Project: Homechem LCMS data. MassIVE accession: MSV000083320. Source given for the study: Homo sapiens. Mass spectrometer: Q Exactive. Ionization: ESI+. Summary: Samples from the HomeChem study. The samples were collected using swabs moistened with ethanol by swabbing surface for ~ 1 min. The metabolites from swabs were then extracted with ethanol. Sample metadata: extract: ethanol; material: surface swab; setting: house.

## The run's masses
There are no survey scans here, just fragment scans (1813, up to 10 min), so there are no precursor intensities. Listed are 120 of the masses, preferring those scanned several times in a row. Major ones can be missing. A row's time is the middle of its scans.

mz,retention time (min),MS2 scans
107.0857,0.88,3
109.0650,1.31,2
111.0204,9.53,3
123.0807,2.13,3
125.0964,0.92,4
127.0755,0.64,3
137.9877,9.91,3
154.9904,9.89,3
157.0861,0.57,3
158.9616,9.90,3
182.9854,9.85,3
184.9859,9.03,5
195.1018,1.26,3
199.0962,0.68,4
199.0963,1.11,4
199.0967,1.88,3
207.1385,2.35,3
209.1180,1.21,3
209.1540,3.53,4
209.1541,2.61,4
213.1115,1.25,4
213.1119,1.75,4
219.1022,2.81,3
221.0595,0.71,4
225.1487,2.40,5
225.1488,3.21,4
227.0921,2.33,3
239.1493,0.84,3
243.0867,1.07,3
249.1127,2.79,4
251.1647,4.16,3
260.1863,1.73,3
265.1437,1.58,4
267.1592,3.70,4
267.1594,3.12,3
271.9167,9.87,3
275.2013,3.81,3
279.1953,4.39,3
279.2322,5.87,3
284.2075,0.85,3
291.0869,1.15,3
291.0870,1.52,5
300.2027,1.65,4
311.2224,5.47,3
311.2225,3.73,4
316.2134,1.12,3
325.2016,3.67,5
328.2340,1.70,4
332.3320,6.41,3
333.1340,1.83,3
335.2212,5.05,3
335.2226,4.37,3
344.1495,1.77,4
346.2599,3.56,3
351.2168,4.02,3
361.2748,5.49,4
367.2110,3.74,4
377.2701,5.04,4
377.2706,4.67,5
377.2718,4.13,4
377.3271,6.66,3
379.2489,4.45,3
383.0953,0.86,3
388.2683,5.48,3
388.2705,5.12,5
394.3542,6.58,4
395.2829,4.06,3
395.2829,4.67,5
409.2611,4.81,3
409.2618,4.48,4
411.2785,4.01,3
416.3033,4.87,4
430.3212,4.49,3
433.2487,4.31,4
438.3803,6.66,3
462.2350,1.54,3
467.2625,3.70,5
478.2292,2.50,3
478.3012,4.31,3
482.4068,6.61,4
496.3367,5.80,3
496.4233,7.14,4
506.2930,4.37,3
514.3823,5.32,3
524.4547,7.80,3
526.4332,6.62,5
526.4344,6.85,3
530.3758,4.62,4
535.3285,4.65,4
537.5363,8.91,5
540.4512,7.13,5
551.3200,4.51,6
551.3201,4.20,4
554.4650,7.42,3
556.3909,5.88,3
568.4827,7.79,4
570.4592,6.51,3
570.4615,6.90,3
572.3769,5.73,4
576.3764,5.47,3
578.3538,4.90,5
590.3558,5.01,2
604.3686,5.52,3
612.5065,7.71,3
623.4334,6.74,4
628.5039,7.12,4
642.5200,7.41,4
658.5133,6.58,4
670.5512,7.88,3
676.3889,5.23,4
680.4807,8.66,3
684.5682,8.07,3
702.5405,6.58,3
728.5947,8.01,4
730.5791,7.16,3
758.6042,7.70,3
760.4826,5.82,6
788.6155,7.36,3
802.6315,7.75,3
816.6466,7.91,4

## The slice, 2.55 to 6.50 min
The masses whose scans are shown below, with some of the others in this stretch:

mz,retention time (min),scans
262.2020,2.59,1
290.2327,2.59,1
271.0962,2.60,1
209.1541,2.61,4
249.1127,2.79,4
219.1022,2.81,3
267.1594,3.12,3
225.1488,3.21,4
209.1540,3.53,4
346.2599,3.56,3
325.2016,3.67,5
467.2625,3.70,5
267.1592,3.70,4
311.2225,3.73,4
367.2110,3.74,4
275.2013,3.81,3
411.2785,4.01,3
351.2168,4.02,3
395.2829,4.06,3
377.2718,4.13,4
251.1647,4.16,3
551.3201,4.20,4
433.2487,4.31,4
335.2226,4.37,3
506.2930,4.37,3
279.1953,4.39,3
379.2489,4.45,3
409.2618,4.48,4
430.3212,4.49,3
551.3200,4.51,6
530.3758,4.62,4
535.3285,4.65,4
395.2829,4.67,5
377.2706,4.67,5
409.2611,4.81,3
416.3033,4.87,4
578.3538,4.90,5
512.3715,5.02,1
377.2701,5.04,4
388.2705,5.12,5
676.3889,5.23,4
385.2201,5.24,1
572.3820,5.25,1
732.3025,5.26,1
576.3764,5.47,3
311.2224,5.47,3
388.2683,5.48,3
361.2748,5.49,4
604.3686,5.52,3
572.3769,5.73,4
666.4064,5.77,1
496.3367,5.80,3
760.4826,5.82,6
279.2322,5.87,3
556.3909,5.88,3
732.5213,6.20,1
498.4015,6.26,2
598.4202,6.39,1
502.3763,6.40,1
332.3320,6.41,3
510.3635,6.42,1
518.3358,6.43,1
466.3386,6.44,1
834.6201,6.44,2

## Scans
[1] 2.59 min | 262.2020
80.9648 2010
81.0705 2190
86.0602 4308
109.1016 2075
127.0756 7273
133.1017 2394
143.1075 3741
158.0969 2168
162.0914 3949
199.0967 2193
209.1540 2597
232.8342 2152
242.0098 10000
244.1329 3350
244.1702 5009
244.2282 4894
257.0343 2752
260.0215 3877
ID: Ion formula probably C13H28NO4+. A better scan would help confirm this.

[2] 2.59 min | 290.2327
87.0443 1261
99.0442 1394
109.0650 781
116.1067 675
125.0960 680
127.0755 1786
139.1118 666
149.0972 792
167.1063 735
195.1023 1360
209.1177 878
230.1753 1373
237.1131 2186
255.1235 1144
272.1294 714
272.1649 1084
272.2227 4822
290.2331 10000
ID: Tentatively N-Nonyldeoxynojirimycin, CCCCCCCCCN1CC(O)C(O)C(O)C1CO (C15H31NO4, [M+H]+).
Possible structures for C15H31NO4 [M+H]+ (probability):
0.58 N-Nonyldeoxynojirimycin, CCCCCCCCCN1CC(O)C(O)C(O)C1CO
0.07 2-(hydroxymethyl)-6-nonylpiperidine-3,4,5-triol, CCCCCCCCCC1NC(CO)C(O)C(O)C1O
0.05 CCCCCCCCCC(O)C1NC(CO)C(O)C1O
0.30 none of these
Annotated peaks:
87.0443: C4H7O2+
99.0442: C5H7O2+
109.0650: C7H9O+
116.1067: C6H14NO+
127.0755: C7H11O2+
139.1118: C9H15O+
149.0972: C10H13O+
230.1753: C12H24NO3+
272.2227: C15H30NO3+
290.2331: C15H32NO4+ (precursor)

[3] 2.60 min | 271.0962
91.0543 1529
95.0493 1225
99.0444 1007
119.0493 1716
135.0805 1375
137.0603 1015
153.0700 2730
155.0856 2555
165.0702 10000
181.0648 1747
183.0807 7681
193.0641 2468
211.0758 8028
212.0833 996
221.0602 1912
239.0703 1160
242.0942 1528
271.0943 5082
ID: [M+H]+ of C16H14O4; a weak lead is COc1cc(C=Cc2ccc(O)c(C=O)c2)ccc1O or something close to it.
Possible structures for C16H14O4 [M+H]+ (probability):
0.12 COc1cc(C=Cc2ccc(O)c(C=O)c2)ccc1O
0.05 COc1cc(C=Cc2ccc(O)cc2)cc(C=O)c1O (in silico)
0.83 none of these
Annotated peaks:
91.0543: C7H7+
95.0493: C6H7O+
99.0444: C5H7O2+
119.0493: C8H7O+
135.0805: C9H11O+
137.0603: C8H9O2+
153.0700: C12H9+
155.0856: C12H11+
165.0702: C13H9+
181.0648: C13H9O+
183.0807: C13H11O+
211.0758: C14H11O2+
221.0602: C15H9O2+
239.0703: C15H11O3+
242.0942: C15H14O3+•
271.0943: C16H15O4+ (precursor)

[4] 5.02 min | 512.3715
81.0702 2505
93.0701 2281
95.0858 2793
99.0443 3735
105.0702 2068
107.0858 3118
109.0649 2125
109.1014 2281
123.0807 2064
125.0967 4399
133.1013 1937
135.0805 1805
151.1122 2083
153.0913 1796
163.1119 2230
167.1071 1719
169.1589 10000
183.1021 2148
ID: Small ions: 169.1589 C11H21O+, 163.1119 C11H15O+, 151.1122 C10H15O+, 135.0805 C9H11O+, 133.1013 C10H13+, 109.1014 C8H13+, 109.0649 C7H9O+, 107.0858 C8H11+, 105.0702 C8H9+, 99.0443 C5H7O2+, 95.0858 C7H11+, 93.0701 C7H9+, 81.0702 C6H9+. Ranked ion formulas (unconfirmed): C25H55NO7P+, score 0.36; C27H50N3O6+, score 0.14.

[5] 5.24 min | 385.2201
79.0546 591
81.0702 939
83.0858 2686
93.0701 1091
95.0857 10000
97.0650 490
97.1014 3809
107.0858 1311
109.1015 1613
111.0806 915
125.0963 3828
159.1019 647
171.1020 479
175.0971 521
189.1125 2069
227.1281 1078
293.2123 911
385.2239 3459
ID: Small ions: 159.1019 C8H15O3+, 111.0806 C7H11O+, 109.1015 C8H13+, 107.0858 C8H11+, 97.1014 C7H13+, 95.0857 C7H11+, 93.0701 C7H9+, 83.0858 C6H11+, 81.0702 C6H9+, 79.0546 C6H7+. Ranked ion formulas (unconfirmed): C18H34NaO7+, score 0.14.

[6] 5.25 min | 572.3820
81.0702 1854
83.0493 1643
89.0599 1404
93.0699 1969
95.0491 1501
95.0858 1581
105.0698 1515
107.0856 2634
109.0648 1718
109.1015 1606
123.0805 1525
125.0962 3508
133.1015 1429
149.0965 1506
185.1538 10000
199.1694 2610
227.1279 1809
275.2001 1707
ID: Ion formula probably C30H54NO9+. A better scan would help confirm this.
Annotated peaks:
81.0702: C6H9+
83.0493: C5H7O+
89.0599: C4H9O2+
93.0699: C7H9+
95.0491: C6H7O+
95.0858: C7H11+
105.0698: C8H9+
107.0856: C8H11+
109.0648: C7H9O+
109.1015: C8H13+
133.1015: C10H13+
149.0965: C10H13O+
185.1538: C11H21O2+
199.1694: C12H23O2+
227.1279: C12H19O4+
275.2001: C18H27O2+

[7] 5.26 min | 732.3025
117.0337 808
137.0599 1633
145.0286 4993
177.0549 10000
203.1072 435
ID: Tentatively COc1cc(C=CC(=O)OCC(Cc2ccc(O)c(OC)c2)C(COC(=O)C=Cc2ccc(O)c(OC)c2)Cc2ccc(O)c(OC)c2)ccc1O (C40H42O12, [M+NH4]+).
Possible structures for C40H42O12 [M+NH4]+ (probability):
0.65 COc1cc(C=CC(=O)OCC(Cc2ccc(O)c(OC)c2)C(COC(=O)C=Cc2ccc(O)c(OC)c2)Cc2ccc(O)c(OC)c2)ccc1O
0.07 COc1ccc(C=CC(=O)OCC(Cc2ccc(O)c(OC)c2)C(COC(=O)C=Cc2ccc(O)c(OC)c2)Cc2ccc(O)c(OC)c2)cc1O
0.28 none of these
Annotated peaks:
117.0337: C8H5O+
137.0599: C8H9O2+
145.0286: C9H5O2+
177.0549: C10H9O3+
203.1072: C13H15O2+

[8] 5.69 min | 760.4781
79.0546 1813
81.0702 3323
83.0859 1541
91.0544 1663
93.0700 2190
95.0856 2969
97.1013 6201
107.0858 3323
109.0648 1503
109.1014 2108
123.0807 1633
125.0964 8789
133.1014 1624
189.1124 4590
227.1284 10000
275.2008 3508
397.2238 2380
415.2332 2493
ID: Small ions: 133.1014 C10H13+, 109.1014 C8H13+, 109.0648 C7H9O+, 107.0858 C8H11+, 97.1013 C7H13+, 95.0856 C7H11+, 93.0700 C7H9+, 91.0544 C7H7+, 83.0859 C6H11+, 81.0702 C6H9+, 79.0546 C6H7+. Possible markers: 91.0544 (benzyl or tropylium).

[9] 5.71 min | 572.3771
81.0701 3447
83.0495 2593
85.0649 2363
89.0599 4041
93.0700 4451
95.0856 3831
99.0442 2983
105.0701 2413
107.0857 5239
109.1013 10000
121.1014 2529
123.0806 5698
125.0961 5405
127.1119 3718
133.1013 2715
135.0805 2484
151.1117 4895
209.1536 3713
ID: Small ions: 151.1117 C10H15O+, 135.0805 C9H11O+, 133.1013 C10H13+, 127.1119 C8H15O+, 109.1013 C8H13+, 107.0857 C8H11+, 105.0701 C8H9+, 99.0442 C5H7O2+, 95.0856 C7H11+, 93.0700 C7H9+, 89.0599 C4H9O2+, 85.0649 C5H9O+, 83.0495 C5H7O+, 81.0701 C6H9+. Possible markers: 89.0599 (polyethylene glycol unit).

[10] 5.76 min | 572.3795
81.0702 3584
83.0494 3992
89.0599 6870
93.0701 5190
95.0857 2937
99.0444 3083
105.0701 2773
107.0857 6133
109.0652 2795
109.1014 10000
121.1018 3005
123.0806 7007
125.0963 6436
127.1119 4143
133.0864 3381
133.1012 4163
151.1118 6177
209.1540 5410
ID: Likely formula C30H50O9 ([M+NH4]+, ion C30H54NO9+). A better scan would help confirm this.
Annotated peaks:
81.0702: C6H9+
83.0494: C5H7O+
89.0599: C4H9O2+
93.0701: C7H9+
95.0857: C7H11+
99.0444: C5H7O2+
105.0701: C8H9+
107.0857: C8H11+
109.0652: C7H9O+
109.1014: C8H13+
127.1119: C8H15O+
133.0864: C6H13O3+
133.1012: C10H13+
151.1118: C10H15O+
209.1540: C13H21O2+

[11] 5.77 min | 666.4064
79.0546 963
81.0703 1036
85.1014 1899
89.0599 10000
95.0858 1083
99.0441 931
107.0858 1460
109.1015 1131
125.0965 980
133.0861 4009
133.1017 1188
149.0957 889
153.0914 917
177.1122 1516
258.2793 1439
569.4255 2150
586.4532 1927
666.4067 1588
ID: Ranked ion formulas (unconfirmed): C32H60NO13+, score 0.53. If right, neutral C32H56O13, [M+NH4]+. Under C32H60NO13+: fragment formulas: 258.2793 C16H36NO+, 177.1122 C8H17O4+, 153.0914 C9H13O2+, 149.0957 C10H13O+, 133.1017 C10H13+, 133.0861 C6H13O3+, 109.1015 C8H13+, 107.0858 C8H11+, 99.0441 C5H7O2+, 95.0858 C7H11+, 89.0599 C4H9O2+, 85.1014 C6H13+, 81.0703 C6H9+, 79.0546 C6H7+.

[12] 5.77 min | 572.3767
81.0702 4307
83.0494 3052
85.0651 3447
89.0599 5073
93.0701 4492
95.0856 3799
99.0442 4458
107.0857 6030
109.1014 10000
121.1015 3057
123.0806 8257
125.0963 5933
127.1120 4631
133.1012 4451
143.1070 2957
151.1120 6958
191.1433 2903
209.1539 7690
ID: Small ions: 151.1120 C10H15O+, 143.1070 C8H15O2+, 133.1012 C10H13+, 127.1120 C8H15O+, 109.1014 C8H13+, 107.0857 C8H11+, 99.0442 C5H7O2+, 95.0856 C7H11+, 93.0701 C7H9+, 89.0599 C4H9O2+, 85.0651 C5H9O+, 83.0494 C5H7O+, 81.0702 C6H9+. Possible markers: 89.0599 (polyethylene glycol unit).

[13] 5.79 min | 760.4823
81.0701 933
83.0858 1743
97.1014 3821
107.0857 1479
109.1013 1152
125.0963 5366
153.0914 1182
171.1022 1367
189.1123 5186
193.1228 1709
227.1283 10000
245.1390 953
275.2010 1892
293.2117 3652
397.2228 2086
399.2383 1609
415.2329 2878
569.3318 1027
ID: Likely formula C39H66O13 ([M+NH4]+, ion C39H70NO13+).
Annotated peaks:
81.0701: C6H9+
83.0858: C6H11+
97.1014: C7H13+
107.0857: C8H11+
109.1013: C8H13+
153.0914: C9H13O2+
171.1022: C9H15O3+
189.1123: C9H17O4+
193.1228: C12H17O2+
227.1283: C12H19O4+
245.1390: C12H21O5+
275.2010: C18H27O2+
293.2117: C18H29O3+
397.2228: C21H33O7+
399.2383: C21H35O7+
415.2329: C21H35O8+
569.3318: C30H49O10+

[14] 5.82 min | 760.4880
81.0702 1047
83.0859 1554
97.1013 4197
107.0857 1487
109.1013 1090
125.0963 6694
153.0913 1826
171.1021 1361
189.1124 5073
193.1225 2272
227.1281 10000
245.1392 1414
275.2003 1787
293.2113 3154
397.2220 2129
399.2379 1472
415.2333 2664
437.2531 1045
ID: Likely formula C39H66O13 ([M+NH4]+, ion C39H70NO13+).
Annotated peaks:
81.0702: C6H9+
83.0859: C6H11+
97.1013: C7H13+
107.0857: C8H11+
109.1013: C8H13+
153.0913: C9H13O2+
171.1021: C9H15O3+
189.1124: C9H17O4+
193.1225: C12H17O2+
227.1281: C12H19O4+
245.1392: C12H21O5+
275.2003: C18H27O2+
293.2113: C18H29O3+
397.2220: C21H33O7+
399.2379: C21H35O7+
415.2333: C21H35O8+
437.2531: C24H37O7+

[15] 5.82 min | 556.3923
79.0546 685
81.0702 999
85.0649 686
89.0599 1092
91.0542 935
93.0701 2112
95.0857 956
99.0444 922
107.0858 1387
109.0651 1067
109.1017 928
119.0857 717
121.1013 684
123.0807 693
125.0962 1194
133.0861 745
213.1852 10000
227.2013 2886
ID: Small ions: 133.0861 C6H13O3+, 119.0857 C9H11+, 109.1017 C8H13+, 109.0651 C7H9O+, 107.0858 C8H11+, 99.0444 C5H7O2+, 95.0857 C7H11+, 93.0701 C7H9+, 91.0542 C7H7+, 89.0599 C4H9O2+, 85.0649 C5H9O+, 81.0702 C6H9+, 79.0546 C6H7+. Ranked ion formulas (unconfirmed): C34H55NO3P+, score 0.15.

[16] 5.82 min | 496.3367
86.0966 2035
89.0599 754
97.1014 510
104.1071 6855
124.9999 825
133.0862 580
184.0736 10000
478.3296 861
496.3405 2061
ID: Small ions: 133.0862 C6H13O3+, 104.1071 C5H14NO+, 97.1014 C7H13+, 89.0599 C4H9O2+, 86.0966 C5H12N+. Possible markers: 104.1071 (choline).

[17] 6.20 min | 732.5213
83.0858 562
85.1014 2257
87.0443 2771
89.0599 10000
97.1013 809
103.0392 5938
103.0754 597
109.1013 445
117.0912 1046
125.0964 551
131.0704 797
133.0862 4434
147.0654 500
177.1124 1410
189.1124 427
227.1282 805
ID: Small ions: 147.0654 C6H11O4+, 133.0862 C6H13O3+, 131.0704 C6H11O3+, 117.0912 C6H13O2+, 103.0754 C5H11O2+, 103.0392 C4H7O3+, 97.1013 C7H13+, 89.0599 C4H9O2+, 87.0443 C4H7O2+, 85.1014 C6H13+, 83.0858 C6H11+. Possible markers: 133.0862 (polyethylene glycol unit), 89.0599 (polyethylene glycol unit). Ranked ion formulas (unconfirmed): C38H74N3O8S+, score 0.18; C39H75NO9P+, score 0.08.

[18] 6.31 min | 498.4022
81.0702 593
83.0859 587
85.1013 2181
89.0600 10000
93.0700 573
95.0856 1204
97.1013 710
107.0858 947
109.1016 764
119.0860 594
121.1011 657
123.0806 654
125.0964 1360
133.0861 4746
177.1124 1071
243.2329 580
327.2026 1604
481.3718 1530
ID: Likely formula C25H52O8 ([M+NH4]+, ion C25H56NO8+).
Possible structures for C25H52O8 [M+NH4]+ (probability):
0.10 CCCCCCCCCCCOCCOCCOCCOCCOCCOCCOCCO
0.03 CCCCCCCCCC(C)OCCOCCOCCOCCOCCOCCOCCO (in silico)
0.87 none of these
Annotated peaks:
81.0702: C6H9+
83.0859: C6H11+
85.1013: C6H13+
89.0600: C4H9O2+
93.0700: C7H9+
95.0856: C7H11+
97.1013: C7H13+
107.0858: C8H11+
109.1016: C8H13+
119.0860: C9H11+
133.0861: C6H13O3+
177.1124: C8H17O4+
243.2329: C15H31O2+
327.2026: C14H31O8+

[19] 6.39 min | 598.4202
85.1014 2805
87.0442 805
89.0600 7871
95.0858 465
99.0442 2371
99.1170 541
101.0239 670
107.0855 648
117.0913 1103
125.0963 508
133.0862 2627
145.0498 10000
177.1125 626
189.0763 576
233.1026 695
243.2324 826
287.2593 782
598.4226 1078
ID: Small ions: 145.0498 C6H9O4+, 133.0862 C6H13O3+, 117.0913 C6H13O2+, 107.0855 C8H11+, 101.0239 C4H5O3+, 99.1170 C7H15+, 99.0442 C5H7O2+, 89.0600 C4H9O2+, 87.0442 C4H7O2+, 85.1014 C6H13+. Possible markers: 133.0862 (polyethylene glycol unit), 89.0600 (polyethylene glycol unit).

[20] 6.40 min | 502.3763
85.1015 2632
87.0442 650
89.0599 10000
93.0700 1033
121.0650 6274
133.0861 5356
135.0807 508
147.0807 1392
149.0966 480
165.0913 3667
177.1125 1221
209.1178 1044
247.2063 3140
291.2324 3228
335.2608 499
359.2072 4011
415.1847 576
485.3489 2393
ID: Likely formula C27H48O7 ([M+NH4]+, ion C27H52NO7+).
Possible structures for C27H48O7 [M+NH4]+ (probability):
0.21 CCCCCCC(C)(C)c1ccc(OCCOCCOCCOCCOCCOCCO)cc1
0.14 CCCCCCCCCc1ccc(OCCOCCOCCOCCOCCOCCO)cc1
0.65 none of these
Annotated peaks:
85.1015: C6H13+
87.0442: C4H7O2+
93.0700: C7H9+
121.0650: C8H9O+
135.0807: C9H11O+
147.0807: C10H11O+
149.0966: C10H13O+
165.0913: C10H13O2+
209.1178: C12H17O3+
247.2063: C17H27O+
359.2072: C18H31O7+
485.3489: C27H49O7+

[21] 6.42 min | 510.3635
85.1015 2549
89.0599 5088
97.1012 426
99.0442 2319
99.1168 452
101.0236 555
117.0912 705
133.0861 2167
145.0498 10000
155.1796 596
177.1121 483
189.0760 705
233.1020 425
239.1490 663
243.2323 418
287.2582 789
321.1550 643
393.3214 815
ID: Ion formula probably C25H52NO9+. The call may need more than this one scan.
Annotated peaks:
85.1015: C6H13+
89.0599: C4H9O2+
97.1012: C7H13+
99.0442: C5H7O2+
99.1168: C7H15+
101.0236: C4H5O3+
117.0912: C6H13O2+
133.0861: C6H13O3+
145.0498: C6H9O4+
155.1796: C11H23+
177.1121: C8H17O4+
189.0760: C8H13O5+
233.1020: C10H17O6+
239.1490: C10H23O6+
243.2323: C15H31O2+
287.2582: C17H35O3+
393.3214: C21H45O6+

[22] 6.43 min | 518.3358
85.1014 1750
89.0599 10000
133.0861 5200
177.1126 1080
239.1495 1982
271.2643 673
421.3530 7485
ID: Likely CCCCCCCCCCCCCOCCOCCOCCOCCOCCOS(=O)(=O)O or a close isomer (C23H48O9S, [M+NH4]+).
Annotated peaks:
85.1014: C6H13+
89.0599: C4H9O2+
133.0861: C6H13O3+
177.1126: C8H17O4+
239.1495: C10H23O6+
271.2643: C17H35O2+
421.3530: C23H49O6+

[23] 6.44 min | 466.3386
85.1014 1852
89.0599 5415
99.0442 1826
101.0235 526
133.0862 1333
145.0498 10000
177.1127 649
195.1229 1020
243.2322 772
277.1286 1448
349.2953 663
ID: Likely formula C23H44O8 ([M+NH4]+, ion C23H48NO8+).
Possible structures for C23H44O8 [M+NH4]+ (probability):
0.20 CCCCCCCCCCCOCCOCCOCCOCCOC(=O)CCC(=O)O (in silico)
0.80 none of these
Annotated peaks:
85.1014: C6H13+
89.0599: C4H9O2+
99.0442: C5H7O2+
101.0235: C4H5O3+
133.0862: C6H13O3+
145.0498: C6H9O4+
177.1127: C8H17O4+
195.1229: C8H19O5+
243.2322: C15H31O2+
349.2953: C19H41O5+

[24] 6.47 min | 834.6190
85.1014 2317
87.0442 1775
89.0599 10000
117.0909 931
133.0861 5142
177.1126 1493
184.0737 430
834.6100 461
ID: [M+NH4]+ of C41H84O15; a weak lead is CCCCCCCCCCCCCOCCOCCOCCOCCOCCOCCOCCOCCOCCOCCOCCOCCOCCOCCO or something close to it.
Possible structures for C41H84O15 [M+NH4]+ (probability):
0.37 CCCCCCCCCCCCCOCCOCCOCCOCCOCCOCCOCCOCCOCCOCCOCCOCCOCCOCCO
0.05 CC(C)CCCCCCCCCCOCCOCCOCCOCCOCCOCCOCCOCCOCCOCCOCCOCCOCCOCCO
0.58 none of these
Annotated peaks:
85.1014: C6H13+
87.0442: C4H7O2+
89.0599: C4H9O2+
117.0909: C6H13O2+
133.0861: C6H13O3+
177.1126: C8H17O4+
834.6100: C41H88NO15+ (precursor)

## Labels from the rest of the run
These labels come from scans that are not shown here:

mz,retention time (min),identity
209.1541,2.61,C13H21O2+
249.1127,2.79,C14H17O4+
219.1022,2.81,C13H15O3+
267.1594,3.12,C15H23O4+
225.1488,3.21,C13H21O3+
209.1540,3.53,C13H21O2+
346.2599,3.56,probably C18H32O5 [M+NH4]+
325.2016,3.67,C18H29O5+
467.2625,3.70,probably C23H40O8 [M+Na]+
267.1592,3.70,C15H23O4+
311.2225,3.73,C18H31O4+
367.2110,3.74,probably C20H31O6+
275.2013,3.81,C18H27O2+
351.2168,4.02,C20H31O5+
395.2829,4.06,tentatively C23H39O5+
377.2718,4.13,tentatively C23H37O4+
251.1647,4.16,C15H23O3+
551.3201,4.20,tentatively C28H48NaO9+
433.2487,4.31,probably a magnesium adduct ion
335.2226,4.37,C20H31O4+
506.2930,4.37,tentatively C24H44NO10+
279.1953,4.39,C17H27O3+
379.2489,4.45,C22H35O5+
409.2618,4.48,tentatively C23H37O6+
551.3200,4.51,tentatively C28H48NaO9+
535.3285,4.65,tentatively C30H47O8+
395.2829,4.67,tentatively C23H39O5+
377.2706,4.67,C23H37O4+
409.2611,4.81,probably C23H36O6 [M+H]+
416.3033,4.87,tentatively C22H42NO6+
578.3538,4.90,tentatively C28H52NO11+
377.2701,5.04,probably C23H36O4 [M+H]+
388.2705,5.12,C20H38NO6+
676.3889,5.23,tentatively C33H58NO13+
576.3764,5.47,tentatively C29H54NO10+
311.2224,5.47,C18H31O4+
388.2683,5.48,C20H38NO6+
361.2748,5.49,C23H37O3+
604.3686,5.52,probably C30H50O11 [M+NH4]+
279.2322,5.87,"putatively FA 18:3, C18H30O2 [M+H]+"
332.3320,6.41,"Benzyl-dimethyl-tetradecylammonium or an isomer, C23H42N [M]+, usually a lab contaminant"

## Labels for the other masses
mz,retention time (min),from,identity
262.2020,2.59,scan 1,tentatively C13H28NO4+
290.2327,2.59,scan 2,"tentatively N-Nonyldeoxynojirimycin, C15H31NO4 [M+H]+"
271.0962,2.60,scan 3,"tentatively COc1cc(C=Cc2ccc(O)c(C=O)c2)ccc1O or an isomer, C16H14O4 [M+H]+"
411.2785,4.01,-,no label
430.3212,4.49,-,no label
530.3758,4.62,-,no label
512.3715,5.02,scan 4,no label
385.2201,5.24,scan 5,no label
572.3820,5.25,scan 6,tentatively C30H54NO9+
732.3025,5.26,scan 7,"tentatively COc1cc(C=CC(=O)OCC(Cc2ccc(O)c(OC)c2)C(COC(=O)C=Cc2ccc(O)c(OC)c2)Cc2ccc(O)c(OC)c2)ccc1O, C40H42O12 [M+NH4]+"
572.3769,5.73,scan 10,probably C30H50O9 [M+NH4]+
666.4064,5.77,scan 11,no label
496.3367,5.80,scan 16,no label
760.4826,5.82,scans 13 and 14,probably C39H66O13 [M+NH4]+
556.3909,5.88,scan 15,no label
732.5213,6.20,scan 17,no label
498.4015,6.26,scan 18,"probably C25H52O8 [M+NH4]+, in a PEG-type series, so probably a contaminant"
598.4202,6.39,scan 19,no label
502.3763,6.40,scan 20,probably C27H48O7 [M+NH4]+
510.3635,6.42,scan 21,tentatively C25H52NO9+
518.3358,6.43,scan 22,"likely CCCCCCCCCCCCCOCCOCCOCCOCCOCCOS(=O)(=O)O or an isomer, C23H48O9S [M+NH4]+, usually a lab contaminant"
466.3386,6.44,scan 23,probably C23H44O8 [M+NH4]+
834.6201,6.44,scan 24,"tentatively CCCCCCCCCCCCCOCCOCCOCCOCCOCCOCCOCCOCCOCCOCCOCCOCCOCCOCCO or an isomer, C41H84O15 [M+NH4]+, usually a lab contaminant"